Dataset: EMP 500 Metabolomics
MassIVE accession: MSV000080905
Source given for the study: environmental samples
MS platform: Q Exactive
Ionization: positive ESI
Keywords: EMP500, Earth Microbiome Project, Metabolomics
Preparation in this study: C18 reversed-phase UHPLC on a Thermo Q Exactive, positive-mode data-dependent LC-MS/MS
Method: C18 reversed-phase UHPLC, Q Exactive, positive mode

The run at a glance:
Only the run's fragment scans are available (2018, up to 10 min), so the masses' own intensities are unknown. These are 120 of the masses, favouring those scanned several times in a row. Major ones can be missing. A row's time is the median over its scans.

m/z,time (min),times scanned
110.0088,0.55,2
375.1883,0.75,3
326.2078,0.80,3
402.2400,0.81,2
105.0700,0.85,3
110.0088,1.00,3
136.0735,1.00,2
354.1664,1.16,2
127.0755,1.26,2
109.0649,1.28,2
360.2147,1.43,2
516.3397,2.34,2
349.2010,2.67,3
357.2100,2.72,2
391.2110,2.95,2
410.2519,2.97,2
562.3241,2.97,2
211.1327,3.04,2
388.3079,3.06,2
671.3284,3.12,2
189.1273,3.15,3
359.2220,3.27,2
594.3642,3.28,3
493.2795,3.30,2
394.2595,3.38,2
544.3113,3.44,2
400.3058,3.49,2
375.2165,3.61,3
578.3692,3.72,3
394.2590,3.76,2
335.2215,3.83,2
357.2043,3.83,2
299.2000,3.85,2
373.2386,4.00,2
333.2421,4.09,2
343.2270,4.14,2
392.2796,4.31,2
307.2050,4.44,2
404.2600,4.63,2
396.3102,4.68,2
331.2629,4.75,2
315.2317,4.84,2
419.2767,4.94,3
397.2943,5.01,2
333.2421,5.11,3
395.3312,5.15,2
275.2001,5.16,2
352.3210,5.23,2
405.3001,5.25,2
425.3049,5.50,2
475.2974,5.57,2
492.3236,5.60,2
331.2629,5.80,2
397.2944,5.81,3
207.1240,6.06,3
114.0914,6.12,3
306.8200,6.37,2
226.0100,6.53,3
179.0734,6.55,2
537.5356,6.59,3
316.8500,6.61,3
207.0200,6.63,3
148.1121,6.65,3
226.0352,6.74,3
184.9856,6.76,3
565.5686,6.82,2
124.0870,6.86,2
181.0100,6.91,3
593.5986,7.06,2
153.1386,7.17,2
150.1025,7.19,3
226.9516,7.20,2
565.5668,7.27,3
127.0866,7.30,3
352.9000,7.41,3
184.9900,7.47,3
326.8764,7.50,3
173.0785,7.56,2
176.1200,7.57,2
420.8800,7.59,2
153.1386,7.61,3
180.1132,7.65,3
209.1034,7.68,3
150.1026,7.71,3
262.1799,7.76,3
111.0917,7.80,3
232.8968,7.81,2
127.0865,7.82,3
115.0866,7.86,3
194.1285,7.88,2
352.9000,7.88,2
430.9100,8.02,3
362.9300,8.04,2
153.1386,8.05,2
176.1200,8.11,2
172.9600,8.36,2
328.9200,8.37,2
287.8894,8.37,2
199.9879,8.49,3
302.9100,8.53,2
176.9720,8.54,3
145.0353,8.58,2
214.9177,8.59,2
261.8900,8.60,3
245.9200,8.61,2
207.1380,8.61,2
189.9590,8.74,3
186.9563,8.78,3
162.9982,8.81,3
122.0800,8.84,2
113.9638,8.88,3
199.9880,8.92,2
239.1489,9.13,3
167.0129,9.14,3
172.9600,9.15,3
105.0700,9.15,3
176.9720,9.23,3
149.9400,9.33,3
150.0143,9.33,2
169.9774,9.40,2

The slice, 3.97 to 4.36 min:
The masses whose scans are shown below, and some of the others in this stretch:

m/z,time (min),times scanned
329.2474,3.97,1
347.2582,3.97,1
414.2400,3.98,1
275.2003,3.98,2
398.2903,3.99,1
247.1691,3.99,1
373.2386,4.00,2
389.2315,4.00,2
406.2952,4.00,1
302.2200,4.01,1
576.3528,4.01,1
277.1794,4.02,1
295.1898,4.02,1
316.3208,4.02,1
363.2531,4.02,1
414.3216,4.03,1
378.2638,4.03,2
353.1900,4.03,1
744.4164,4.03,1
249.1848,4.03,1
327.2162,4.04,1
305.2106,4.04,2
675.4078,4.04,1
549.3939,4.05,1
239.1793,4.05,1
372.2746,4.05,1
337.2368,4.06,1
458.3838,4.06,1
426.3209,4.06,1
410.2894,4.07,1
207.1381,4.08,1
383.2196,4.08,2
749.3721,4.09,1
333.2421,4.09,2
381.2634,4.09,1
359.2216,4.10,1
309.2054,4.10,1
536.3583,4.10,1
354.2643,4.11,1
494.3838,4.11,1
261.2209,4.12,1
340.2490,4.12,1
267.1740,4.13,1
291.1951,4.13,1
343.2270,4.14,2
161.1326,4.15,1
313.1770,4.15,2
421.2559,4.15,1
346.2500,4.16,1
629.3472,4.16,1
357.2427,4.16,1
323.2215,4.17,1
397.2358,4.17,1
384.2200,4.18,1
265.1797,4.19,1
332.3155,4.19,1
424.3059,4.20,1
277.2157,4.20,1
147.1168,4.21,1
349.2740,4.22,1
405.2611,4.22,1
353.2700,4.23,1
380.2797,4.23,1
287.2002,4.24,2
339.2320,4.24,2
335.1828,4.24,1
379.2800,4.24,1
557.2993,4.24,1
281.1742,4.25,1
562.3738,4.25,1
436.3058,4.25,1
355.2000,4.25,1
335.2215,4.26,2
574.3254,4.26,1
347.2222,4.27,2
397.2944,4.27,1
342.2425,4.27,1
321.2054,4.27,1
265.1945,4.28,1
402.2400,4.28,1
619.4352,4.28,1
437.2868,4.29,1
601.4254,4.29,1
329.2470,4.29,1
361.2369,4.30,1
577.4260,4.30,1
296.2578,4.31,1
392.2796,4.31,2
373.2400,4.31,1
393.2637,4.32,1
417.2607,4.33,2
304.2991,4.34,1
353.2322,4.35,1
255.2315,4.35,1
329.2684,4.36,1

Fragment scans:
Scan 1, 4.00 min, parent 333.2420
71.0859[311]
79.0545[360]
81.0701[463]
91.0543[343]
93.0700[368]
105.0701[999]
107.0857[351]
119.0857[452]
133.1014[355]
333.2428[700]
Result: Ion formula C21H33O3+; adduct and structure open. Estimated probability 0.99.
Assigned peaks: 71.0859 = C5H11+; 79.0545 = C6H7+; 81.0701 = C6H9+; 91.0543 = C7H7+; 93.0700 = C7H9+; 105.0701 = C8H9+; 107.0857 = C8H11+; 119.0857 = C9H11+; 333.2428 = C21H33O3+ precursor

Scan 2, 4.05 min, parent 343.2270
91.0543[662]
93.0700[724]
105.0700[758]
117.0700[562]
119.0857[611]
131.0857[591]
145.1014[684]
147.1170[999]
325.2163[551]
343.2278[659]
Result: Ion formula C22H31O3+; adduct and structure open. Estimated probability 1.00.
Assigned peaks: 91.0543 = C7H7+; 93.0700 = C7H9+; 105.0700 = C8H9+; 117.0700 = C9H9+; 119.0857 = C9H11+; 147.1170 = C11H15+; 325.2163 = C22H29O2+ (loss of H2O); 343.2278 = C22H31O3+ precursor

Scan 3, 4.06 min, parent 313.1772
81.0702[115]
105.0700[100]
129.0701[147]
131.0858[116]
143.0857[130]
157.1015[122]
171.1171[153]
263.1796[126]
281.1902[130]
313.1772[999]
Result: Ion formula C18H26NaO3+; adduct and structure open. This ion alone may not settle the call. Estimated probability 0.90.
Assigned peaks: 81.0702 = C6H9+; 105.0700 = C8H9+; 129.0701 = C10H9+; 143.0857 = C11H11+; 157.1015 = C12H13+; 171.1171 = C13H15+; 313.1772 = C18H26NaO3+ precursor

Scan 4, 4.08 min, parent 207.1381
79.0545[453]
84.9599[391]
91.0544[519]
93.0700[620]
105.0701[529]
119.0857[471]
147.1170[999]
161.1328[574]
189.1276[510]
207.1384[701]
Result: Ion formula C13H19O2+; adduct and structure open. Estimated probability 1.00.
Assigned peaks: 79.0545 = C6H7+; 91.0544 = C7H7+; 93.0700 = C7H9+; 105.0701 = C8H9+; 119.0857 = C9H11+ (loss of C4H8O2); 147.1170 = C11H15+ (loss of C2H4O2); 161.1328 = C12H17+ (loss of CH2O2); 189.1276 = C13H17O+ (loss of H2O); 207.1384 = C13H19O2+ precursor

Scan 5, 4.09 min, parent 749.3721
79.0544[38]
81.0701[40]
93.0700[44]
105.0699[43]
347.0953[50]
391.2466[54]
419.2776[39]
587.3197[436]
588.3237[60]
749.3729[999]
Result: Ion formula probably C37H58NaO14+. Estimated probability 0.82.
Assigned peaks: 79.0544 = C6H7+; 81.0701 = C6H9+; 93.0700 = C7H9+; 105.0699 = C8H9+; 347.0953 = C12H20NaO10+; 587.3197 = C31H48NaO9+; 749.3729 = C37H58NaO14+ precursor

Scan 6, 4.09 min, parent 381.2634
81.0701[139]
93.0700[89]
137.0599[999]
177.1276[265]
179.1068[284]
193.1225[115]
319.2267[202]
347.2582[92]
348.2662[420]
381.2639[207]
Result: Ion formula C22H37O5+; adduct and structure open. This scan alone may not settle the call. Estimated probability 0.93.
Assigned peaks: 81.0701 = C6H9+; 93.0700 = C7H9+; 137.0599 = C8H9O2+; 177.1276 = C12H17O+; 179.1068 = C11H15O2+; 193.1225 = C12H17O2+; 319.2267 = C20H31O3+ (loss of C2H6O2); 381.2639 = C22H37O5+ precursor

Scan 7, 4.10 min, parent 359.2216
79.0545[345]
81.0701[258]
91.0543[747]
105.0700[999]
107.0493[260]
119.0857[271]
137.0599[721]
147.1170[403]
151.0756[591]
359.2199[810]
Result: Ion formula probably C22H31O4+. Estimated probability 0.86.
Assigned peaks: 79.0545 = C6H7+; 81.0701 = C6H9+; 91.0543 = C7H7+; 105.0700 = C8H9+; 107.0493 = C7H7O+; 119.0857 = C9H11+; 137.0599 = C8H9O2+; 147.1170 = C11H15+; 151.0756 = C9H11O2+; 359.2199 = C22H31O4+ precursor

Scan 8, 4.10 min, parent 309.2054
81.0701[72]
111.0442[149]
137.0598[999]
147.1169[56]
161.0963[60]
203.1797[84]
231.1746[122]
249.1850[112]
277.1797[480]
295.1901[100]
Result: C18H29O4+; most likely C18H28O4 as [M+H]+. No structure assigned. Estimated probability 0.80.
Assigned peaks: 81.0701 = C6H9+; 111.0442 = C6H7O2+; 137.0598 = C8H9O2+; 147.1169 = C11H15+; 161.0963 = C11H13O+; 203.1797 = C15H23+; 231.1746 = C16H23O+ (loss of C2H6O3); 249.1850 = C16H25O2+ (loss of C2H4O2); 277.1797 = C17H25O3+ (loss of CH4O); 295.1901 = C17H27O4+ (loss of CH2)

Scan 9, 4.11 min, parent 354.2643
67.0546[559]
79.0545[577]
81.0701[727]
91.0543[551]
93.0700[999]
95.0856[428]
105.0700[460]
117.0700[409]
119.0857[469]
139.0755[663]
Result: C20H36NO4+; most likely C20H32O4 as [M+NH4]+. No structure assigned. Estimated probability 0.94.
Assigned peaks: 67.0546 = C5H7+; 79.0545 = C6H7+; 81.0701 = C6H9+; 91.0543 = C7H7+; 93.0700 = C7H9+; 95.0856 = C7H11+; 105.0700 = C8H9+; 117.0700 = C9H9+; 119.0857 = C9H11+; 139.0755 = C8H11O2+

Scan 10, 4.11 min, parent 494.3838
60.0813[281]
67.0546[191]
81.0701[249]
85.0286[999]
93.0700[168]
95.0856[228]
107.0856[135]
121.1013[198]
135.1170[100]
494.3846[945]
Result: CAR 22:3;O, C29H51NO5, [M+H]+; acylcarnitine by its class-specific fragments. The places of the oxygens and of any double bond are not determined.
Assigned peaks: 60.0813 = C3H10N+; 67.0546 = C5H7+; 81.0701 = C6H9+; 85.0286 = C4H5O2+; 93.0700 = C7H9+; 95.0856 = C7H11+; 107.0856 = C8H11+; 135.1170 = C10H15+; 494.3846 = C29H52NO5+ precursor

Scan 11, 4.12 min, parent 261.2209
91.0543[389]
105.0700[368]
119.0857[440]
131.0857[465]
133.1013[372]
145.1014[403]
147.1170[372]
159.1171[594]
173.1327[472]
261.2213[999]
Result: Ion formula C18H29O+; adduct and structure open. Estimated probability 1.00.
Assigned peaks: 91.0543 = C7H7+; 105.0700 = C8H9+; 119.0857 = C9H11+; 147.1170 = C11H15+; 159.1171 = C12H15+; 173.1327 = C13H17+ (loss of C5H12O); 261.2213 = C18H29O+ precursor

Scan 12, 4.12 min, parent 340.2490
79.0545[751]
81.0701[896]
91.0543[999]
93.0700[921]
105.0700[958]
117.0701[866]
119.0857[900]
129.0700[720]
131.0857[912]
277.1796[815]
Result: C19H34NO4+; most likely C19H30O4 as [M+NH4]+. No structure assigned. Estimated probability 0.95.
Assigned peaks: 79.0545 = C6H7+; 81.0701 = C6H9+; 91.0543 = C7H7+; 93.0700 = C7H9+; 105.0700 = C8H9+; 117.0701 = C9H9+; 119.0857 = C9H11+; 129.0700 = C10H9+; 277.1796 = C17H25O3+

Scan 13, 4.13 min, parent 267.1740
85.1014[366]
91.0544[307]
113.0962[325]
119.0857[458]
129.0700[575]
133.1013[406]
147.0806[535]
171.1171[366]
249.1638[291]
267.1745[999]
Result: Ion formula C19H23O+; adduct and structure open. Estimated probability 0.98.
Assigned peaks: 85.1014 = C6H13+; 91.0544 = C7H7+; 113.0962 = C7H13O+; 119.0857 = C9H11+; 129.0700 = C10H9+; 147.0806 = C10H11O+; 171.1171 = C13H15+ (loss of C6H8O); 249.1638 = C19H21+ (loss of H2O); 267.1745 = C19H23O+ precursor
Candidates for C19H22O [M+H]+, with the chance of each: CC(C=Cc1c(C)ccc(C)c1C)=CC=CC=CC=O (in silico), p=0.07; 9-(2,6-dimethylphenyl)-3,7-dimethylnona-2,4,6,8-tetraenal, CC(C=CC=C(C)C=Cc1c(C)cccc1C)=CC=O, p=0.03; CC(C=Cc1c(C)cc(C)cc1C)=CC=CC=CC=O (in silico), p=0.03; not listed, p=0.87

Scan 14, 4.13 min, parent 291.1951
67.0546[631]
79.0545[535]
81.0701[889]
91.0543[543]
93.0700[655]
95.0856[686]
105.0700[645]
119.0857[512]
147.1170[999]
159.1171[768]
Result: Ion formula C18H27O3+; adduct and structure open. Estimated probability 1.00.
Assigned peaks: 67.0546 = C5H7+; 79.0545 = C6H7+; 81.0701 = C6H9+; 91.0543 = C7H7+; 93.0700 = C7H9+; 95.0856 = C7H11+; 105.0700 = C8H9+; 119.0857 = C9H11+; 147.1170 = C11H15+; 159.1171 = C12H15+

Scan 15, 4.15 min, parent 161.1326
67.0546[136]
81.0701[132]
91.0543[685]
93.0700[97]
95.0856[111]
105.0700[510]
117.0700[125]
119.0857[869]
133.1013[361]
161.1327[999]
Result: Ion formula C12H17+; adduct and structure open. Estimated probability 0.99.
Assigned peaks: 67.0546 = C5H7+ (loss of C7H10); 81.0701 = C6H9+ (loss of C6H8); 91.0543 = C7H7+ (loss of C5H10); 93.0700 = C7H9+ (loss of C5H8); 95.0856 = C7H11+ (loss of C5H6); 105.0700 = C8H9+ (loss of C4H8); 117.0700 = C9H9+ (loss of C3H8); 119.0857 = C9H11+ (loss of C3H6); 161.1327 = C12H17+ precursor

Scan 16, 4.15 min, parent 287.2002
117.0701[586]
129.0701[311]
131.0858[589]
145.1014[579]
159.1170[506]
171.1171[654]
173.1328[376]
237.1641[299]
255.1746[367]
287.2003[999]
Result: Ion formula C19H27O2+; adduct and structure open. Estimated probability 1.00.
Assigned peaks: 117.0701 = C9H9+; 129.0701 = C10H9+; 159.1170 = C12H15+; 171.1171 = C13H15+; 173.1328 = C13H17+; 237.1641 = C18H21+; 255.1746 = C18H23O+ (loss of CH4O); 287.2003 = C19H27O2+ precursor

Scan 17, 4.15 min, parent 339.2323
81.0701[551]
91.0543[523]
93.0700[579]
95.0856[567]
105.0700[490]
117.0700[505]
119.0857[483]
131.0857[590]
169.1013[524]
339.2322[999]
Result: Ion formula C23H31O2+; adduct and structure open. Estimated probability 0.99.
Assigned peaks: 81.0701 = C6H9+; 91.0543 = C7H7+; 93.0700 = C7H9+; 95.0856 = C7H11+; 105.0700 = C8H9+; 117.0700 = C9H9+; 119.0857 = C9H11+; 169.1013 = C13H13+; 339.2322 = C23H31O2+ precursor

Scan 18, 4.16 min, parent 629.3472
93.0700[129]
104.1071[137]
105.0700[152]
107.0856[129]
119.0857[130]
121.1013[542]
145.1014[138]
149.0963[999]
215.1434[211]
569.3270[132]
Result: Mass differences fit C2H4O2 to 569.3270. Small ions: 119.0857 C9H11+, 107.0856 C8H11+, 105.0700 C8H9+, 104.1071 C5H14NO+, 93.0700 C7H9+.

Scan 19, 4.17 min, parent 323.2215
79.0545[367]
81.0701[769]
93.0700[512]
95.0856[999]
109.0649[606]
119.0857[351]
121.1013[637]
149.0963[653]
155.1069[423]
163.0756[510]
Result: Elutes with scan 12, and together they fit one molecule, C19H30O4, as [M+NH4]+ there and [M+H]+ here. That would make the ion C19H31O4+.
Assigned peaks: 79.0545 = C6H7+; 81.0701 = C6H9+; 93.0700 = C7H9+; 95.0856 = C7H11+; 109.0649 = C7H9O+; 119.0857 = C9H11+; 149.0963 = C10H13O+; 155.1069 = C9H15O2+; 163.0756 = C10H11O2+

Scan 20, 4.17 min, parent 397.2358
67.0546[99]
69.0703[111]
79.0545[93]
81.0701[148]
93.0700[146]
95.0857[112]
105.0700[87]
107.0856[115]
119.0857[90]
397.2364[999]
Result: Ion formula probably C23H34NaO4+. This ion alone may not settle the call. Estimated probability 0.65.
Assigned peaks: 67.0546 = C5H7+; 69.0703 = C5H9+; 79.0545 = C6H7+; 81.0701 = C6H9+; 93.0700 = C7H9+; 95.0857 = C7H11+; 105.0700 = C8H9+; 107.0856 = C8H11+; 119.0857 = C9H11+; 397.2364 = C23H34NaO4+ precursor

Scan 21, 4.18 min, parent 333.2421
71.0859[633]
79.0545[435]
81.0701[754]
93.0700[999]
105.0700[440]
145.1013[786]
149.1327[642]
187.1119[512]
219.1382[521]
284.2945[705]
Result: Ion formula C21H33O3+; adduct and structure open. Estimated probability 1.00.
Assigned peaks: 71.0859 = C5H11+; 79.0545 = C6H7+; 81.0701 = C6H9+; 93.0700 = C7H9+; 105.0700 = C8H9+; 149.1327 = C11H17+; 187.1119 = C13H15O+; 219.1382 = C14H19O2+

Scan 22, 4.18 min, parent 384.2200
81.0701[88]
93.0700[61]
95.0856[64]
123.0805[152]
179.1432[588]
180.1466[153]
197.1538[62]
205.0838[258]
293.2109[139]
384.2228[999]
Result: Small ions: 95.0856 C7H11+, 93.0700 C7H9+, 81.0701 C6H9+.

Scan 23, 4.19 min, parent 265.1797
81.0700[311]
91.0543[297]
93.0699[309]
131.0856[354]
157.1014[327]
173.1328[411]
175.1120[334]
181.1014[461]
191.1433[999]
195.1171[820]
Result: Ion formula C16H25O3+; adduct and structure open. Estimated probability 0.97.
Assigned peaks: 81.0700 = C6H9+; 91.0543 = C7H7+; 93.0699 = C7H9+; 173.1328 = C13H17+ (loss of C3H8O3); 175.1120 = C12H15O+ (loss of C4H10O2); 181.1014 = C14H13+; 191.1433 = C13H19O+ (loss of C3H6O2); 195.1171 = C15H15+

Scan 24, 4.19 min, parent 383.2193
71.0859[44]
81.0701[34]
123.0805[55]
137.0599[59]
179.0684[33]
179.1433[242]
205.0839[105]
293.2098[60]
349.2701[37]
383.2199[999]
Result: C22H32NaO4+; most likely C22H32O4 as [M+Na]+. No structure assigned. Estimated probability 0.97.
Assigned peaks: 71.0859 = C5H11+; 81.0701 = C6H9+; 123.0805 = C8H11O+; 137.0599 = C8H9O2+; 179.0684 = C8H12NaO3+; 179.1433 = C12H19O+; 205.0839 = C10H14NaO3+; 383.2199 = C22H32NaO4+ precursor
Candidates for C22H32O4 [M+Na]+, with the chance of each: Iloprost, CC#CCC(C)C(O)C=CC1C(O)CC2CC(=CCCCC(=O)O)CC21, p=0.10; not listed, p=0.90

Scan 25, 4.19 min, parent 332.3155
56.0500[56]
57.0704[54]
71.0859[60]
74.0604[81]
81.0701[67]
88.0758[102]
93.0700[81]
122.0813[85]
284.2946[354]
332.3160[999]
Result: Ion formula probably C19H42NO3+. Estimated probability 0.67.
Assigned peaks: 56.0500 = C3H6N+; 57.0704 = C4H9+; 71.0859 = C5H11+; 74.0604 = C3H8NO+; 81.0701 = C6H9+; 88.0758 = C4H10NO+; 93.0700 = C7H9+; 122.0813 = C4H12NO3+; 284.2946 = C18H38NO+ (loss of CH4O2); 332.3160 = C19H42NO3+ precursor

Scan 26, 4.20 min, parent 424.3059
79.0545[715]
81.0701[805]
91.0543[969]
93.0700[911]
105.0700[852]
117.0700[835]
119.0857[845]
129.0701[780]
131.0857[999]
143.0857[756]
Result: C24H42NO5+; most likely C24H38O5 as [M+NH4]+. No structure assigned. Estimated probability 0.93.
Assigned peaks: 79.0545 = C6H7+; 81.0701 = C6H9+; 91.0543 = C7H7+; 93.0700 = C7H9+; 105.0700 = C8H9+; 117.0700 = C9H9+; 119.0857 = C9H11+; 129.0701 = C10H9+; 143.0857 = C11H11+

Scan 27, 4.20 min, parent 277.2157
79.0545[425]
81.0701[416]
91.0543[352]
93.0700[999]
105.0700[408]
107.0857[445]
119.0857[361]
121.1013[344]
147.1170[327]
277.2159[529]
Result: Ion formula C18H29O2+; adduct and structure open. Estimated probability 1.00.
Assigned peaks: 79.0545 = C6H7+; 81.0701 = C6H9+; 91.0543 = C7H7+; 93.0700 = C7H9+; 105.0700 = C8H9+; 107.0857 = C8H11+; 119.0857 = C9H11+; 147.1170 = C11H15+; 277.2159 = C18H29O2+ precursor

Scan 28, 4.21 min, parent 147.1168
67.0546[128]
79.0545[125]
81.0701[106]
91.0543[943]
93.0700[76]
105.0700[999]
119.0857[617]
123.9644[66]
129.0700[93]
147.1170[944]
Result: Ion formula C11H15+; adduct and structure open. Estimated probability 1.00.
Assigned peaks: 67.0546 = C5H7+ (loss of C6H8); 79.0545 = C6H7+ (loss of C5H8); 81.0701 = C6H9+ (loss of C5H6); 91.0543 = C7H7+ (loss of C4H8); 93.0700 = C7H9+ (loss of C4H6); 105.0700 = C8H9+ (loss of C3H6); 119.0857 = C9H11+ (loss of C2H4); 147.1170 = C11H15+ precursor

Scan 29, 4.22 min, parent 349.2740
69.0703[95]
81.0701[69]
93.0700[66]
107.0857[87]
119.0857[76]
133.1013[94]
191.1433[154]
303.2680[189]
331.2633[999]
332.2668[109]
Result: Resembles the [M+H-H2O]+ spectrum of FA 18:3 (m/z 261.2213); the precursor differs by +C4H8O2. Ion formula C22H37O3+. Treat the relationship as a lead only.
Assigned peaks: 69.0703 = C5H9+; 81.0701 = C6H9+; 93.0700 = C7H9+; 107.0857 = C8H11+; 119.0857 = C9H11+; 331.2633 = C22H35O2+ (loss of H2O)

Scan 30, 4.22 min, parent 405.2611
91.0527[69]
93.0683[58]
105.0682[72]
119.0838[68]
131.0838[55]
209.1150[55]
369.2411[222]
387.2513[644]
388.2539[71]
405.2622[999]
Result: Ion formula probably C22H38NaO5+. Estimated probability 0.87. Class: Fatty Acyls.
Assigned peaks: 209.1150 = C10H18NaO3+; 387.2513 = C22H36NaO4+ (loss of H2O); 405.2622 = C22H38NaO5+ precursor
Candidates for C22H38O5 [M+Na]+, with the chance of each: Unoprostone, CCCCCCCC(=O)CCC1C(O)CC(O)C1CC=CCCCC(=O)O, p=0.22; not listed, p=0.78

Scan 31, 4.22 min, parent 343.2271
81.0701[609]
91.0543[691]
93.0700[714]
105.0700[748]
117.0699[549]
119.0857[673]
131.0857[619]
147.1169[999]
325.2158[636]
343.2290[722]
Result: Ion formula C22H31O3+; adduct and structure open. Estimated probability 1.00.
Assigned peaks: 81.0701 = C6H9+; 91.0543 = C7H7+; 93.0700 = C7H9+; 105.0700 = C8H9+; 117.0699 = C9H9+; 119.0857 = C9H11+; 147.1169 = C11H15+; 325.2158 = C22H29O2+ (loss of H2O); 343.2290 = C22H31O3+ precursor

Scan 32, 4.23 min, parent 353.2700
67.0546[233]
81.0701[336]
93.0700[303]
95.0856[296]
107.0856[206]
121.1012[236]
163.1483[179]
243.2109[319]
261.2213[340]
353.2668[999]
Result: C21H36O4, seen as [M+H]+: MG 18:3.
Assigned peaks: 67.0546 = C5H7+; 81.0701 = C6H9+; 93.0700 = C7H9+; 95.0856 = C7H11+; 107.0856 = C8H11+; 163.1483 = C12H19+; 243.2109 = C18H27+; 261.2213 = C18H29O+ (loss of C3H8O3); 353.2668 = C21H37O4+ precursor

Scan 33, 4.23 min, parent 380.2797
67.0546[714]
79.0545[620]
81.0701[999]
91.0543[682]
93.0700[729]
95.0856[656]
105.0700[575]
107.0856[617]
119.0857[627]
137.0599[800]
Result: Ion formula C22H38NO4+; adduct and structure open. Estimated probability 1.00.
Assigned peaks: 67.0546 = C5H7+; 79.0545 = C6H7+; 81.0701 = C6H9+; 91.0543 = C7H7+; 93.0700 = C7H9+; 95.0856 = C7H11+; 105.0700 = C8H9+; 107.0856 = C8H11+; 119.0857 = C9H11+; 137.0599 = C8H9O2+

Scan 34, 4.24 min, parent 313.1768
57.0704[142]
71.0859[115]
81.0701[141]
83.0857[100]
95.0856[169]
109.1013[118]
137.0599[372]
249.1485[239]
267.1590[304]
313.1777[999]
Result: Ion formula probably C18H26NaO3+. Estimated probability 0.64.
Assigned peaks: 57.0704 = C4H9+; 71.0859 = C5H11+; 81.0701 = C6H9+; 83.0857 = C6H11+; 95.0856 = C7H11+; 109.1013 = C8H13+; 137.0599 = C8H9O2+; 249.1485 = C15H21O3+ (loss of C3H5Na); 313.1777 = C18H26NaO3+ precursor

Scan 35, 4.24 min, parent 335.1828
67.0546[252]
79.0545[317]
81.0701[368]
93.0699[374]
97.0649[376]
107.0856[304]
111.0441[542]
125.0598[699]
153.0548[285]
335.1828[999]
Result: Ion formula probably C17H28NaO5+. This ion alone may not settle the call. Estimated probability 0.74.
Assigned peaks: 67.0546 = C5H7+; 79.0545 = C6H7+; 81.0701 = C6H9+; 93.0699 = C7H9+; 97.0649 = C6H9O+; 107.0856 = C8H11+; 111.0441 = C6H7O2+; 125.0598 = C7H9O2+; 153.0548 = C8H9O3+; 335.1828 = C17H28NaO5+ precursor

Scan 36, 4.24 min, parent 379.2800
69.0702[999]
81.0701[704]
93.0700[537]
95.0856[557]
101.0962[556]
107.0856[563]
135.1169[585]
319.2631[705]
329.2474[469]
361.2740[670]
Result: Small ions: 135.1169 C10H15+, 107.0856 C8H11+, 95.0856 C7H11+, 93.0700 C7H9+, 81.0701 C6H9+, 69.0702 C5H9+.

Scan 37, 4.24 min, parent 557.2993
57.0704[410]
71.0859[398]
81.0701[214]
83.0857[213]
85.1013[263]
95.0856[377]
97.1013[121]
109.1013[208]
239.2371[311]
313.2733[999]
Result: Likely the lipid SQMG 16:0 (C25H48O11S, [M+H]+). Estimated probability 0.73.
Assigned peaks: 57.0704 = C4H9+; 71.0859 = C5H11+; 81.0701 = C6H9+; 83.0857 = C6H11+; 85.1013 = C6H13+; 95.0856 = C7H11+; 97.1013 = C7H13+; 109.1013 = C8H13+; 239.2371 = C16H31O+; 313.2733 = C19H37O3+

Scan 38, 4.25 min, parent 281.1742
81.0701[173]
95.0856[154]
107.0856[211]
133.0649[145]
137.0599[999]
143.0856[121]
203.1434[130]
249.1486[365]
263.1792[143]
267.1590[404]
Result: C16H25O4+; most likely C16H24O4 as [M+H]+. No structure assigned. Estimated probability 0.83.
Assigned peaks: 81.0701 = C6H9+; 95.0856 = C7H11+; 107.0856 = C8H11+; 133.0649 = C9H9O+; 137.0599 = C8H9O2+; 143.0856 = C11H11+; 203.1434 = C14H19O+ (loss of C2H6O3); 249.1486 = C15H21O3+ (loss of CH4O); 267.1590 = C15H23O4+ (loss of CH2)

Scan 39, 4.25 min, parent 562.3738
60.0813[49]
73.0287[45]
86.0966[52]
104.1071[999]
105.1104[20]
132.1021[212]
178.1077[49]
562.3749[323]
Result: Tentatively LDGCC 22:6, CCC=CCC=CCC=CCC=CCC=CCC=CCCC(=O)OCC(O)COC(OCC[N+](C)(C)C)C(=O)[O-] or a related isomer (C32H51NO7, [M+H]+). Estimated probability 0.66.
Assigned peaks: 60.0813 = C3H10N+; 73.0287 = C3H5O2+; 86.0966 = C5H12N+; 104.1071 = C5H14NO+; 132.1021 = C6H14NO2+; 178.1077 = C7H16NO4+; 562.3749 = C32H52NO7+ precursor

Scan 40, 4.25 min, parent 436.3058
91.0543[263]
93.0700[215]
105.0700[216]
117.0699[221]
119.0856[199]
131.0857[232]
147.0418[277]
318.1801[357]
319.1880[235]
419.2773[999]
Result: Ion formula probably C25H42NO5+. Estimated probability 0.59.
Assigned peaks: 91.0543 = C7H7+; 93.0700 = C7H9+; 105.0700 = C8H9+; 117.0699 = C9H9+; 119.0856 = C9H11+; 419.2773 = C25H39O5+ (loss of NH3)

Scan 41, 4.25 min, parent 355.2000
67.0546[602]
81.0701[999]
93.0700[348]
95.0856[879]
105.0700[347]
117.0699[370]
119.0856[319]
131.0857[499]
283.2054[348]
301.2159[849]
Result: Small ions: 119.0856 C9H11+, 117.0699 C9H9+, 105.0700 C8H9+, 95.0856 C7H11+, 93.0700 C7H9+, 81.0701 C6H9+, 67.0546 C5H7+.

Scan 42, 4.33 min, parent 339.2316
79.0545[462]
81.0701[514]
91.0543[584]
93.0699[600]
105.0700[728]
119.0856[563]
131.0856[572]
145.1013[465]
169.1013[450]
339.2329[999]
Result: Ion formula C23H31O2+; adduct and structure open. Estimated probability 0.99.
Assigned peaks: 79.0545 = C6H7+; 81.0701 = C6H9+; 91.0543 = C7H7+; 93.0699 = C7H9+; 105.0700 = C8H9+; 119.0856 = C9H11+; 169.1013 = C13H13+; 339.2329 = C23H31O2+ precursor

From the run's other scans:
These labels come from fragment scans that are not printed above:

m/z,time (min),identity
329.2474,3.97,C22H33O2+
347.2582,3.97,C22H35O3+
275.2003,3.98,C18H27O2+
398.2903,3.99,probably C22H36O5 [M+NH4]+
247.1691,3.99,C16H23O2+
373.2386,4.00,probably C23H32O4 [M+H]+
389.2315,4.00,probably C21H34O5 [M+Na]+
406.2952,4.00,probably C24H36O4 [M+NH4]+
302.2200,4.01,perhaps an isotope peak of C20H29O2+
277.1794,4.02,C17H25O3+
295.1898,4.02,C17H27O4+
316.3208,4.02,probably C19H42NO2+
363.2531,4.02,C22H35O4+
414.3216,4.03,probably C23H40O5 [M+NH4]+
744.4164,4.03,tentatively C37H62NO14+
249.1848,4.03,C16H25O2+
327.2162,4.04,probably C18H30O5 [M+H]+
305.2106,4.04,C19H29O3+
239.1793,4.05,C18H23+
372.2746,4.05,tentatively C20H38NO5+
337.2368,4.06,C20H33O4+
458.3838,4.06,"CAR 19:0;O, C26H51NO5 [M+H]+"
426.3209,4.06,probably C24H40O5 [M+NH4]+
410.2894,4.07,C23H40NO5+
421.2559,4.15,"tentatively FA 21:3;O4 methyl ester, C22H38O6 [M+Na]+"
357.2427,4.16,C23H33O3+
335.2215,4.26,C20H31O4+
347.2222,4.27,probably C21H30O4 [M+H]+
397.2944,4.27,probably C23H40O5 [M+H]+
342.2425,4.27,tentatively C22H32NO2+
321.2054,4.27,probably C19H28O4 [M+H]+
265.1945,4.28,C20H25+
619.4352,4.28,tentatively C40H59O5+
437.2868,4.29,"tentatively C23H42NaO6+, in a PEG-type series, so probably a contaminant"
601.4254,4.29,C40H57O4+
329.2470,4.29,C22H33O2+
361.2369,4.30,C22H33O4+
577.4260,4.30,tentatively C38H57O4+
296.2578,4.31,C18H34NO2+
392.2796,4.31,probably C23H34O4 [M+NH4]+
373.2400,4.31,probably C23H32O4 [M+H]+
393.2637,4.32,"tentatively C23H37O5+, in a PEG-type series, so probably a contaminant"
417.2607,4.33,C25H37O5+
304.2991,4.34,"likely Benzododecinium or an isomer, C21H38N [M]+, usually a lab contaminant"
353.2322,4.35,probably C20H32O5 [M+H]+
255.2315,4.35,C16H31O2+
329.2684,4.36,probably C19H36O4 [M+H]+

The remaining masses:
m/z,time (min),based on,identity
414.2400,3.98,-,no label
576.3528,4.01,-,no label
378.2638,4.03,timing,probably [M+NH4]+ of the molecule that gives 383.2196 (C22H32O4)
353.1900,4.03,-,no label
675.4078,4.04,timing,probably [2M+Na]+ of the molecule that gives 327.2162 (C18H30O5)
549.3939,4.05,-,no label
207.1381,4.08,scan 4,C13H19O2+
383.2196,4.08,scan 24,probably C22H32O4 [M+Na]+
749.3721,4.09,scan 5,tentatively C37H58NaO14+
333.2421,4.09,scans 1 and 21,C21H33O3+
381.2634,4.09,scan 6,probably C22H37O5+
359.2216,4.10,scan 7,tentatively C22H31O4+
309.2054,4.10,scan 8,probably C18H28O4 [M+H]+
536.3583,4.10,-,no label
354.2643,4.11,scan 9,probably C20H32O4 [M+NH4]+
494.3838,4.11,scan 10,"CAR 22:3;O, C29H51NO5 [M+H]+"
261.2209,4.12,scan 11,C18H29O+
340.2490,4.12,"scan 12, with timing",probably [M+NH4]+ of the molecule that gives 323.2215 (C19H30O4)
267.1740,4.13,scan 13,C19H23O+
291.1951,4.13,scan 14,C18H27O3+
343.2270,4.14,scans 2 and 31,C22H31O3+
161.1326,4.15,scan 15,C12H17+
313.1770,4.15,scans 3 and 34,probably C18H26NaO3+
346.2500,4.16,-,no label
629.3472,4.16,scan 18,no label
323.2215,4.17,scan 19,probably C19H30O4 [M+H]+
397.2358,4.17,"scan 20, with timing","tentatively C23H34NaO4+, though it may just be [M+2Na-H]+ of the molecule that gives 353.2700 (putatively MG 18:3)"
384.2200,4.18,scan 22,no label
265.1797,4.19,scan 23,C16H25O3+
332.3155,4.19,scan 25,tentatively C19H42NO3+
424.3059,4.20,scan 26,probably C24H38O5 [M+NH4]+
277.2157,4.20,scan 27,C18H29O2+
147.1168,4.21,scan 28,C11H15+
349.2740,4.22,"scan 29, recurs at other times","C22H37O3+ (perhaps background, or a peak's tail)"
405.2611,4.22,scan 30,tentatively C22H38NaO5+
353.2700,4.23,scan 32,"putatively MG 18:3, C21H36O4 [M+H]+"
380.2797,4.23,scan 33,C22H38NO4+
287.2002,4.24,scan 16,C19H27O2+
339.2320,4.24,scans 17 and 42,C23H31O2+
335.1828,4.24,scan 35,tentatively C17H28NaO5+
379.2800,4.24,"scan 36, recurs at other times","no label (perhaps background, or a peak's tail)"
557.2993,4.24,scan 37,"likely SQMG 16:0, C25H48O11S [M+H]+"
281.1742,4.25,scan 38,probably C16H24O4 [M+H]+
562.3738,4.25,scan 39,"tentatively LDGCC 22:6 or an isomer, C32H51NO7 [M+H]+"
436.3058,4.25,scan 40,tentatively C25H42NO5+
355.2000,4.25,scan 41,no label
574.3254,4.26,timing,probably [M+NH4]+ of the molecule that gives 557.2993 (likely SQMG 16:0)
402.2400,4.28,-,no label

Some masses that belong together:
- At 4.04 min, 2 masses probably come from one molecule, C18H30O5: 327.2162 [M+H]+ and 675.4078 [2M+Na]+.
- At 4.08 min, 2 masses probably come from one molecule, C22H32O4: 383.2196 [M+Na]+ and 378.2638 [M+NH4]+.
- At 4.17 min, 2 masses probably come from one molecule, C19H30O4: 323.2215 [M+H]+ and 340.2490 [M+NH4]+.
- At 4.24 min, 2 masses probably come from one molecule, likely SQMG 16:0 (C25H48O11S): 557.2993 [M+H]+ and 574.3254 [M+NH4]+.